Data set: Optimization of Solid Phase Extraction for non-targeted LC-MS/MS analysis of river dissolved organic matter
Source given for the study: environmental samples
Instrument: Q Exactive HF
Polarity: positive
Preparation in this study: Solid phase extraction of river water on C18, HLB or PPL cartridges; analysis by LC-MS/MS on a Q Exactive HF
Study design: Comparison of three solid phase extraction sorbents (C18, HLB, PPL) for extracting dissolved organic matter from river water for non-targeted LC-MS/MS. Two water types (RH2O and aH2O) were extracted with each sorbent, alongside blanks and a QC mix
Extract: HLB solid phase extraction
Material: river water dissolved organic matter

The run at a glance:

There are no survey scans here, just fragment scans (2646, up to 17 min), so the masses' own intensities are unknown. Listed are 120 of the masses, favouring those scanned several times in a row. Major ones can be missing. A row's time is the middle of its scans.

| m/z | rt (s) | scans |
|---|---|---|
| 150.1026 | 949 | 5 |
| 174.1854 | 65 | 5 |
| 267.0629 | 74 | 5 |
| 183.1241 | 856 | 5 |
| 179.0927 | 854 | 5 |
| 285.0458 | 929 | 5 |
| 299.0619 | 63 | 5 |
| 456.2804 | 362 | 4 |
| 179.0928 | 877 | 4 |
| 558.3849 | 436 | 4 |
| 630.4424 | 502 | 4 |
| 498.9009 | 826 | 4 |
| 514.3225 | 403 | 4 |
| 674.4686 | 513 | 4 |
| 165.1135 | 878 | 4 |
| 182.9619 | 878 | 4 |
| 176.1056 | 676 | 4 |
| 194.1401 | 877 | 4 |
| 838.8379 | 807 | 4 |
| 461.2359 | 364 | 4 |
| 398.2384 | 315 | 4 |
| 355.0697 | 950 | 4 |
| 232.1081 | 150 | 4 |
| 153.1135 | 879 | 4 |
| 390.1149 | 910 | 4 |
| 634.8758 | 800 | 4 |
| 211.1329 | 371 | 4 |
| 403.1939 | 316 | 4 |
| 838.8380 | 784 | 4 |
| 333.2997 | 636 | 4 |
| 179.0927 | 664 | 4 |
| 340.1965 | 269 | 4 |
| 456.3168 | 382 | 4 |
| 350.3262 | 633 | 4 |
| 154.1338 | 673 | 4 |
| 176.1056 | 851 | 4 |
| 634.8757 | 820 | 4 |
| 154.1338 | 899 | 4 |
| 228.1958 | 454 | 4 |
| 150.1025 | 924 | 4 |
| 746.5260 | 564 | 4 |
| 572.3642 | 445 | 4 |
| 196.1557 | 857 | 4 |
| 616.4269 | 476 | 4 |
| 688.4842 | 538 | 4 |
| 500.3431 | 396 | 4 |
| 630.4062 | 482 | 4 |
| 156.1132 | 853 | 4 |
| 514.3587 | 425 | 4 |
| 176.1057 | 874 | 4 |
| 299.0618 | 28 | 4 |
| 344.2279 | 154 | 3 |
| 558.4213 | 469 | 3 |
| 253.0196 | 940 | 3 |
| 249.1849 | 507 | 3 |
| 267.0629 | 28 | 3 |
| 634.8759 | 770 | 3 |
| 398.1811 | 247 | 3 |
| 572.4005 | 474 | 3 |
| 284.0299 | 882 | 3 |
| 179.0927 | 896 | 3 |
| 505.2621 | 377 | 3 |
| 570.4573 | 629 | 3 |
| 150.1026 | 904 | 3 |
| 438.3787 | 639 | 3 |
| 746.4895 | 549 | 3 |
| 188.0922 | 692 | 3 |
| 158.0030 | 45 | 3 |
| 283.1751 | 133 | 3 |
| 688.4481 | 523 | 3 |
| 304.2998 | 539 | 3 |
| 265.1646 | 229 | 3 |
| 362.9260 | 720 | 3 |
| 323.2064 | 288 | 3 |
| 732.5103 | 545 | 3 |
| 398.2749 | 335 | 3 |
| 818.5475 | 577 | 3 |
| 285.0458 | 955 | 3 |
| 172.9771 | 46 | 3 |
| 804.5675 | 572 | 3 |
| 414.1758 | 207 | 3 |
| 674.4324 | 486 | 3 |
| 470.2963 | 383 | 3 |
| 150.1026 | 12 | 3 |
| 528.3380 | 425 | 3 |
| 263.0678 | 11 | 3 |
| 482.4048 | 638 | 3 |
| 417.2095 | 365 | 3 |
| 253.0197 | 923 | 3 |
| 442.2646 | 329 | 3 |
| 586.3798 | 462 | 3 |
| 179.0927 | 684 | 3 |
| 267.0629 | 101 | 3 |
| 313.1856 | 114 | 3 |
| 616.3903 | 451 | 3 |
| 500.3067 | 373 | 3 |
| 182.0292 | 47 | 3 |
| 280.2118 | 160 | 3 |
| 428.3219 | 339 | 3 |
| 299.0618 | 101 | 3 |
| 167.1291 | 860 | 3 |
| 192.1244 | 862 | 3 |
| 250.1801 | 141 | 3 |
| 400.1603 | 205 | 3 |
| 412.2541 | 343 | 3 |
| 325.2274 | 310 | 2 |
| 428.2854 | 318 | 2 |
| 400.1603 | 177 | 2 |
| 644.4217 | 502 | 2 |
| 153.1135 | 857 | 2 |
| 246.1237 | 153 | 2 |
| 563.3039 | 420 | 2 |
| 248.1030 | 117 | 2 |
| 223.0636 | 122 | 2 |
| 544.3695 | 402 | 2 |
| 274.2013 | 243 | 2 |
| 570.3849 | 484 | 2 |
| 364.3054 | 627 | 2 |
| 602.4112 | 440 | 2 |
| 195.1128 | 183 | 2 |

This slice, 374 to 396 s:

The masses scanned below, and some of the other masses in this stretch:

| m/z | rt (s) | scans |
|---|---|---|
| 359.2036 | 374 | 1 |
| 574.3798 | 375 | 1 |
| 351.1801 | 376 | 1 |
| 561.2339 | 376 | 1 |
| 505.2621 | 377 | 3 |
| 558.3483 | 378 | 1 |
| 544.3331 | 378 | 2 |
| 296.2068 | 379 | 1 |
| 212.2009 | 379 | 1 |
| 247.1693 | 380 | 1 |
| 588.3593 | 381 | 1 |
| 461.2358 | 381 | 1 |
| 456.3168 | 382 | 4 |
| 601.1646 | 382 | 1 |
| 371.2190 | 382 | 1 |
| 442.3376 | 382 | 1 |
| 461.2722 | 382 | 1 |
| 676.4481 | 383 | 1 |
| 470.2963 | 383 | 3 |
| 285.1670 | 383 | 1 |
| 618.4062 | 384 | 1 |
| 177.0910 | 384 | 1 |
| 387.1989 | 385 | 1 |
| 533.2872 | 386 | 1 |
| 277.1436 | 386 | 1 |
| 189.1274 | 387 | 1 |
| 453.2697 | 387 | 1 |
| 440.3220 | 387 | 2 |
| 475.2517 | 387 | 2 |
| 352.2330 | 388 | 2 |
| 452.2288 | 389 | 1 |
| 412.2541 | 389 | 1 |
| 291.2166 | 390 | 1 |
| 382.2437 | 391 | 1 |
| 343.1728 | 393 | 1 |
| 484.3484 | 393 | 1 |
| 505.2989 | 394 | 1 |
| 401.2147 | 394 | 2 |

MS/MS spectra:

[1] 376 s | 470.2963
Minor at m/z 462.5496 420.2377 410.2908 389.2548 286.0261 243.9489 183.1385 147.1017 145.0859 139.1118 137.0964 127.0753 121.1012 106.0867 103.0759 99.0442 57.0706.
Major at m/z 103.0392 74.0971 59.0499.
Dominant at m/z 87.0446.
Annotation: Best ion formula, uncertain: C21H44NO10+.
Peaks:
- 389.2548 C20H37O7+
- 183.1385 C11H19O2+
- 147.1017 C7H15O3+
- 145.0859 C7H13O3+
- 139.1118 C9H15O+
- 137.0964 C9H13O+
- 127.0753 C7H11O2+
- 121.1012 C9H13+
- 106.0867 C4H12NO2+
- 103.0759 C5H11O2+
- 103.0392 C4H7O3+
- 99.0442 C5H7O2+
- 87.0446 C4H7O2+
- 74.0971 C4H12N+
- 59.0499 C3H7O+
- 57.0706 C4H9+

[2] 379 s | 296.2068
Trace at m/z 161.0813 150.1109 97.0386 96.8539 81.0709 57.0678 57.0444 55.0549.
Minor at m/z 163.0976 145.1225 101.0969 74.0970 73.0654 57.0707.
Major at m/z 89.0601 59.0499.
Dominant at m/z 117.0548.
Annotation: [M+NH4]+ of C13H26O6; best candidate, uncertain: methyl 2-[2-[2-(2-butoxyethoxy)ethoxy]ethoxy]acetate, CCCCOCCOCCOCCOCC(=O)OC.
Peaks:
- 163.0976 C7H15O4+
- 145.1225 C8H17O2+
- 117.0548 C5H9O3+
- 101.0969 C6H13O+
- 89.0601 C4H9O2+
- 73.0654 C4H9O+
- 59.0499 C3H7O+
- 57.0707 C4H9+
Chance of each structure for C13H26O6 [M+NH4]+:
- 61% methyl 2-[2-[2-(2-butoxyethoxy)ethoxy]ethoxy]acetate, CCCCOCCOCCOCCOCC(=O)OC
- 39% other

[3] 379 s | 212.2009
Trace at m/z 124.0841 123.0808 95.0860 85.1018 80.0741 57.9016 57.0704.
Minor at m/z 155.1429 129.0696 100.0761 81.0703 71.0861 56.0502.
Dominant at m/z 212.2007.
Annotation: Likely formula C13H25NO ([M+H]+, ion C13H26NO+).
Peaks:
- 212.2007 C13H26NO+ precursor
- 155.1429 C10H19O+ (C3H7N lost)
- 100.0761 C5H10NO+
- 95.0860 C7H11+
- 85.1018 C6H13+
- 81.0703 C6H9+
- 71.0861 C5H11+
- 57.0704 C4H9+
- 56.0502 C3H6N+
Chance of each structure:
- 16% N-(hydroxymethyl)dodecanamide, CCCCCCCCCCCC(=O)NCO as [M+H-H2O]+
- 4% N-(2-hydroxyethyl)undecanamide, CCCCCCCCCCC(=O)NCCO as [M+H-H2O]+
- 3% N-prop-2-enyldecanamide, C=CCNC(=O)CCCCCCCCC as [M+H]+
- 77% other

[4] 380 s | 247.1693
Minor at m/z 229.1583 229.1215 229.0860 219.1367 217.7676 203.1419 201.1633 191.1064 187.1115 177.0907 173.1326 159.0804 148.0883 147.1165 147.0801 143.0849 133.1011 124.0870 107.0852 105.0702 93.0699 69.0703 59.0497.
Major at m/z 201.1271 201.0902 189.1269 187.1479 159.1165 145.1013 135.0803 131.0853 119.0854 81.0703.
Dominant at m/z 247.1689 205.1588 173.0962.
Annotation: Composition C16H23O2+; not identified further.
Peaks:
- 247.1689 C16H23O2+ precursor
- 229.1583 C16H21O+ (H2O lost)
- 205.1588 C14H21O+ (C2H2O lost)
- 201.1633 C15H21+ (CH2O2 lost)
- 201.1271 C14H17O+ (C2H6O lost)
- 191.1064 C12H15O2+ (C4H8 lost)
- 189.1269 C13H17O+ (C3H6O lost)
- 187.1479 C14H19+ (C2H4O2 lost)
- 187.1115 C13H15O+ (C3H8O lost)
- 177.0907 C11H13O2+ (C5H10 lost)
- 173.1326 C13H17+ (C3H6O2 lost)
- 173.0962 C12H13O+ (C4H10O lost)
- 159.1165 C12H15+ (C4H8O2 lost)
- 159.0804 C11H11O+ (C5H12O lost)
- 148.0883 C10H12O+•
- 147.1165 C11H15+
- 147.0801 C10H11O+
- 145.1013 C11H13+
- 143.0849 C11H11+
- 135.0803 C9H11O+
- 133.1011 C10H13+
- 131.0853 C10H11+
- 119.0854 C9H11+
- 107.0852 C8H11+
- 105.0702 C8H9+
- 93.0699 C7H9+
- 81.0703 C6H9+
- 69.0703 C5H9+
- 59.0497 C3H7O+

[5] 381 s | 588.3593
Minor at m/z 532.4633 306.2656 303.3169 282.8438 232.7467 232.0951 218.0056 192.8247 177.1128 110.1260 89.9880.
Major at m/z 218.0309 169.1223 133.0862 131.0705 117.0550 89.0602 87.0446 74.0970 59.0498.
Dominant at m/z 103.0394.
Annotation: Best ion formula, uncertain: C26H54NO13+. This spectrum alone may not be enough to confirm it.
Peaks:
- 177.1128 C8H17O4+
- 169.1223 C10H17O2+
- 133.0862 C6H13O3+
- 131.0705 C6H11O3+
- 117.0550 C5H9O3+
- 103.0394 C4H7O3+
- 89.0602 C4H9O2+
- 87.0446 C4H7O2+
- 59.0498 C3H7O+

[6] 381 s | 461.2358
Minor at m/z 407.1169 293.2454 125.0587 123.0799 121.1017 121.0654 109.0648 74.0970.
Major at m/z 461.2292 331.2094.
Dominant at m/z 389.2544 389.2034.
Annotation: Composition C20H38NaO10+; not identified further. This scan alone may not settle the call.

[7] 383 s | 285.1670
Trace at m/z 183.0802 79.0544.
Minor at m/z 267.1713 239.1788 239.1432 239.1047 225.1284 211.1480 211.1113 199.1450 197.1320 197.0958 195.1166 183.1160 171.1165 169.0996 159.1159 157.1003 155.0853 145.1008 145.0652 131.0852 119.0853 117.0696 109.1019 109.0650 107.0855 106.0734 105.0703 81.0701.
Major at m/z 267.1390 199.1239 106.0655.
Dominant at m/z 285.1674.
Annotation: Reads as calcium adduct ion (CaC13H29N2S+).

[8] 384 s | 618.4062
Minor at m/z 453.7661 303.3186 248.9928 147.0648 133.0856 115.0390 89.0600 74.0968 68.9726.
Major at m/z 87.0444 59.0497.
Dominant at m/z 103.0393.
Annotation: Likely formula C28H56O13 ([M+NH4]+, ion C28H60NO13+). Likely class: Carboxylic acids and derivatives.
Peaks:
- 147.0648 C6H11O4+
- 133.0856 C6H13O3+
- 115.0390 C5H7O3+
- 103.0393 C4H7O3+
- 89.0600 C4H9O2+
- 87.0444 C4H7O2+
- 59.0497 C3H7O+

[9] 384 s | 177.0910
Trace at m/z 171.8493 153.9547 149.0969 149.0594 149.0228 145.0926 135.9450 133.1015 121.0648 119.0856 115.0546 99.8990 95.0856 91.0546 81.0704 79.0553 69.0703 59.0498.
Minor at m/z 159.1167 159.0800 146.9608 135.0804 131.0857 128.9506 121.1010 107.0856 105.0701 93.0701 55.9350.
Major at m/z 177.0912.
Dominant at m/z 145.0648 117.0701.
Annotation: Composition C11H13O2+; not identified further.
Peaks:
- 177.0912 C11H13O2+ precursor
- 159.0800 C11H11O+ (H2O lost)
- 145.0648 C10H9O+ (CH4O lost)
- 135.0804 C9H11O+ (C2H2O lost)
- 131.0857 C10H11+ (CH2O2 lost)
- 121.1010 C9H13+ (C2O2 lost)
- 117.0701 C9H9+ (C2H4O2 lost)
- 107.0856 C8H11+ (C3H2O2 lost)
- 105.0701 C8H9+ (C3H4O2 lost)
- 93.0701 C7H9+ (C4H4O2 lost)

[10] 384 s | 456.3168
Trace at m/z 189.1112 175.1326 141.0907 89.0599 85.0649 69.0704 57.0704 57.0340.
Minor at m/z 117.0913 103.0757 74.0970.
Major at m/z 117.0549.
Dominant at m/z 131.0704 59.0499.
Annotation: Likely formula C21H42O9 ([M+NH4]+, ion C21H46NO9+).
Peaks:
- 131.0704 C6H11O3+
- 117.0913 C6H13O2+
- 117.0549 C5H9O3+
- 103.0757 C5H11O2+
- 59.0499 C3H7O+
Chance of each structure for C21H42O9 [M+NH4]+:
- 6% CC(O)COC(C)COC(C)COC(C)COC(C)COC(C)COC(C)C(=O)O (in silico)
- 4% CC(O)COC(C)COC(C)COC(C)COC(C)COC(C)COCCC(=O)O
- 90% other

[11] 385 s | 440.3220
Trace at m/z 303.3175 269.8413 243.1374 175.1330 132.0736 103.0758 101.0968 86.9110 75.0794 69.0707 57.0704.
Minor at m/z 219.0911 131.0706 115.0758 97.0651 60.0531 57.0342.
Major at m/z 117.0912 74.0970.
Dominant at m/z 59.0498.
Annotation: Best ion formula, uncertain: C21H46NO8+.
Peaks:
- 131.0706 C6H11O3+
- 117.0912 C6H13O2+
- 115.0758 C6H11O2+
- 97.0651 C6H9O+
- 59.0498 C3H7O+
- 57.0342 C3H5O+

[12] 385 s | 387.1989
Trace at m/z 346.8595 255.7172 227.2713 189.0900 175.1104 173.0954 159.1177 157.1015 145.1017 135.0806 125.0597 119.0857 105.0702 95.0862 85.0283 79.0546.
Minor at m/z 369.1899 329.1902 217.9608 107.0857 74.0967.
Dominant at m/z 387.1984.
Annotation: Best ion formula, uncertain: C17H32NaO8+. Another ion of the same compound would help confirm this.

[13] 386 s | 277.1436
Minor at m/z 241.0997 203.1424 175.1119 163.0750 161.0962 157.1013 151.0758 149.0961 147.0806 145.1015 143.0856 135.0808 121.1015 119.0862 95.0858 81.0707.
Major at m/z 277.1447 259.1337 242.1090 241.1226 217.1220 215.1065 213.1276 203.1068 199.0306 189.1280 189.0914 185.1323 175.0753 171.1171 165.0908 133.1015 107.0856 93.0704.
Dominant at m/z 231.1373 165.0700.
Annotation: Composition C16H21O4+; not identified further.
Peaks:
- 277.1447 C16H21O4+ precursor
- 259.1337 C16H19O3+ (H2O lost)
- 241.1226 C16H17O2+ (2 H2O lost)
- 231.1373 C15H19O2+ (CH2O2 lost)
- 217.1220 C14H17O2+ (C2H4O2 lost)
- 215.1065 C14H15O2+ (C2H6O2 lost)
- 213.1276 C15H17O+ (CH2O2 + H2O lost)
- 203.1424 C14H19O+ (C2H2O3 lost)
- 203.1068 C13H15O2+ (C3H6O2 lost)
- 189.1280 C13H17O+ (C3H4O3 lost)
- 189.0914 C12H13O2+ (C4H8O2 lost)
- 185.1323 C14H17+ (C2H4O4 lost)
- 175.1119 C12H15O+
- 175.0753 C11H11O2+
- 171.1171 C13H15+
- 165.0908 C10H13O2+
- 165.0700 C13H9+
- 163.0750 C10H11O2+
- 161.0962 C11H13O+
- 157.1013 C12H13+
- 151.0758 C9H11O2+
- 149.0961 C10H13O+
- 147.0806 C10H11O+
- 145.1015 C11H13+
- 143.0856 C11H11+
- 135.0808 C9H11O+
- 133.1015 C10H13+
- 121.1015 C9H13+
- 119.0862 C9H11+
- 107.0856 C8H11+
- 95.0858 C7H11+
- 93.0704 C7H9+
- 81.0707 C6H9+
Chance of each structure for C16H20O4 [M+H]+:
- 9% CC1=C(C)C(=O)C(CCC2(C)CCC(=O)O2)=C(C)C1=O
- 5% CC(=CCC1=C(C)C(=O)C(C)=C(C)C1=O)CCC(=O)O
- 4% CC1=C2CC3(C)C(=CC(O)C(O)C3C)C(C)=C2OC1=O
- 82% other

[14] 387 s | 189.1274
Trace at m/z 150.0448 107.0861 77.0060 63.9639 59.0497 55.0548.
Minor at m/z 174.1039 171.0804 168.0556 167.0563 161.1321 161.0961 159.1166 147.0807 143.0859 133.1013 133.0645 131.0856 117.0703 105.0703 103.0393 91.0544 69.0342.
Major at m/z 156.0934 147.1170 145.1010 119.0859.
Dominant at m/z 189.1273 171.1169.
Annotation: Composition C13H17O+; not identified further.
Peaks:
- 189.1273 C13H17O+ precursor
- 174.1039 C12H14O+•
- 171.1169 C13H15+ (H2O lost)
- 161.1321 C12H17+ (CO lost)
- 161.0961 C11H13O+ (C2H4 lost)
- 159.1166 C12H15+ (CH2O lost)
- 156.0934 C12H12+•
- 147.1170 C11H15+ (C2H2O lost)
- 147.0807 C10H11O+ (C3H6 lost)
- 145.1010 C11H13+ (C2H4O lost)
- 143.0859 C11H11+ (C2H6O lost)
- 133.1013 C10H13+ (C3H4O lost)
- 133.0645 C9H9O+ (C4H8 lost)
- 131.0856 C10H11+ (C3H6O lost)
- 119.0859 C9H11+ (C4H6O lost)
- 117.0703 C9H9+ (C4H8O lost)
- 105.0703 C8H9+ (C5H8O lost)
- 91.0544 C7H7+ (C6H10O lost)
- 69.0342 C4H5O+
- 59.0497 C3H7O+
- 55.0548 C4H7+

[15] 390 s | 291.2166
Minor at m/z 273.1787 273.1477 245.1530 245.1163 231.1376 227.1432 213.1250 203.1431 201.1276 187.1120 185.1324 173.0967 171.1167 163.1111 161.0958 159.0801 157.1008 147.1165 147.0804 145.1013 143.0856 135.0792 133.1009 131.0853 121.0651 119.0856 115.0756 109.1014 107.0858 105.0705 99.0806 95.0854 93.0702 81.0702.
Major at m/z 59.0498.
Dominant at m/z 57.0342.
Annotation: Likely formula C15H30O5 ([M+H]+, ion C15H31O5+).
Peaks:
- 203.1431 C14H19O+
- 157.1008 C12H13+
- 147.1165 C11H15+
- 147.0804 C10H11O+
- 145.1013 C11H13+
- 143.0856 C11H11+
- 133.1009 C10H13+
- 131.0853 C10H11+
- 121.0651 C8H9O+
- 119.0856 C9H11+
- 115.0756 C6H11O2+
- 109.1014 C8H13+
- 107.0858 C8H11+
- 105.0705 C8H9+
- 99.0806 C6H11O+
- 95.0854 C7H11+
- 93.0702 C7H9+
- 81.0702 C6H9+
- 59.0498 C3H7O+
- 57.0342 C3H5O+
Chance of each structure for C15H30O5 [M+H]+:
- 32% C=CCOCC(C)OCC(C)OCC(C)OCC(C)O
- 68% other

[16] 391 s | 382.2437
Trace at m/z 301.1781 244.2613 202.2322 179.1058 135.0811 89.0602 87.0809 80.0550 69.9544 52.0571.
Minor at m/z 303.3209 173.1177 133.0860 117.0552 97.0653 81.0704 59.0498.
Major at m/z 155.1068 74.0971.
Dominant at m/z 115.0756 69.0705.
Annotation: Composition C17H36NO8+; not identified further.
Peaks:
- 173.1177 C9H17O3+
- 155.1068 C9H15O2+
- 133.0860 C6H13O3+
- 117.0552 C5H9O3+
- 115.0756 C6H11O2+
- 97.0653 C6H9O+
- 81.0704 C6H9+
- 69.0705 C5H9+
- 59.0498 C3H7O+

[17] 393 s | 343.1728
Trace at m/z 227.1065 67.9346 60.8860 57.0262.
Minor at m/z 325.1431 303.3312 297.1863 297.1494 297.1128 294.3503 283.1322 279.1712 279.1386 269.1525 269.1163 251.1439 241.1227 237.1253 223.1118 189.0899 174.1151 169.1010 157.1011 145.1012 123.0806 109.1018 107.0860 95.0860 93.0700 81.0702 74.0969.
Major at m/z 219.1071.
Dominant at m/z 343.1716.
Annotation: Fragments with one fitting formula: 169.1010 C13H13+, 157.1011 C12H13+, 145.1012 C11H13+, 123.0806 C8H11O+, 109.1018 C8H13+, 107.0860 C8H11+, 95.0860 C7H11+, 93.0700 C7H9+, 81.0702 C6H9+, 74.0969 C4H12N+.

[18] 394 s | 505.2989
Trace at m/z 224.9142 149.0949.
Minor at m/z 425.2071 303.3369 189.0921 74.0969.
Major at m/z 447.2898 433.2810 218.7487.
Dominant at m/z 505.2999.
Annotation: Best ion formula, uncertain: C23H46NaO10+. Another ion of the same compound would help confirm this.

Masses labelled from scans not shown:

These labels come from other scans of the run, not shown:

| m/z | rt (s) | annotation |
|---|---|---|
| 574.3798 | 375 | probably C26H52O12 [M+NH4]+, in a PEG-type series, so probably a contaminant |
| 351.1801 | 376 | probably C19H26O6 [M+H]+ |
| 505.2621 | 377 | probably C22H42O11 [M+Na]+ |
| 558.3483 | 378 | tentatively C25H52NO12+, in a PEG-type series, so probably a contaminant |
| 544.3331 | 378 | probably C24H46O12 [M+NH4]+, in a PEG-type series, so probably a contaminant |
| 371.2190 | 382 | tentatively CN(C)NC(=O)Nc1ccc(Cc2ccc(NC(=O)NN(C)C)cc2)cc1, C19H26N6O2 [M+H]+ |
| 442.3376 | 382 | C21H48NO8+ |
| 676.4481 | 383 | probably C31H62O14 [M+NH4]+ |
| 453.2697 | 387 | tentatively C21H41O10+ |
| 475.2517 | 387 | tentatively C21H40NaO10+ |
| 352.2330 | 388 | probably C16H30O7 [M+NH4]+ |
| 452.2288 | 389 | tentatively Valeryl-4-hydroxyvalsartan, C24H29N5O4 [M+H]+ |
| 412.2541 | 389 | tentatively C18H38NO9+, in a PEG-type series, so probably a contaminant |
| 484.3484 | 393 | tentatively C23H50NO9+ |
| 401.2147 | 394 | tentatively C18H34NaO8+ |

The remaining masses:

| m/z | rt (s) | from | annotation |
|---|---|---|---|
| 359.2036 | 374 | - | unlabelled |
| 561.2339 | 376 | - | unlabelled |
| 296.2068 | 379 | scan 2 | tentatively methyl 2-[2-[2-(2-butoxyethoxy)ethoxy]ethoxy]acetate, C13H26O6 [M+NH4]+, usually a lab contaminant |
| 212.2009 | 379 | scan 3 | probably C13H25NO [M+H]+ |
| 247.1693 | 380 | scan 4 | C16H23O2+ |
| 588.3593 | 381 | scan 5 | tentatively C26H54NO13+, in a PEG-type series, so probably a contaminant |
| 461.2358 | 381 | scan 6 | probably C20H38NaO10+ |
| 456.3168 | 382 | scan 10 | probably C21H42O9 [M+NH4]+, in a PEG-type series, so probably a contaminant |
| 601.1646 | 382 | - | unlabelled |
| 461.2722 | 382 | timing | probably [M+Na]+ of the molecule that gives 456.3168 (C21H42O9), in a PEG-type series, so probably a contaminant |
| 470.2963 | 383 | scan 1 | tentatively C21H44NO10+, in a PEG-type series, so probably a contaminant |
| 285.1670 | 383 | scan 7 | probably a calcium adduct ion |
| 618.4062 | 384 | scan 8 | probably C28H56O13 [M+NH4]+, in a PEG-type series, so probably a contaminant |
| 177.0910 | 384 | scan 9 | C11H13O2+ |
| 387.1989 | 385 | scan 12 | tentatively C17H32NaO8+ |
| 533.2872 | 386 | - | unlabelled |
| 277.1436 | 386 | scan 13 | C16H21O4+ |
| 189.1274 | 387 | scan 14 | C13H17O+ |
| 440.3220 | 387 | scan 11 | tentatively C21H46NO8+ |
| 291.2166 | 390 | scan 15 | probably C15H30O5 [M+H]+ |
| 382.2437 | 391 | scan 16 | C17H36NO8+ |
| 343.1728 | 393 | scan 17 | unlabelled |
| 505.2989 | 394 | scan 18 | tentatively C23H46NaO10+ |

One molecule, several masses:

- At 382 s, 2 masses probably come from one molecule, C21H42O9, in a PEG-type series, so probably a contaminant: 456.3168 [M+NH4]+ and 461.2722 [M+Na]+.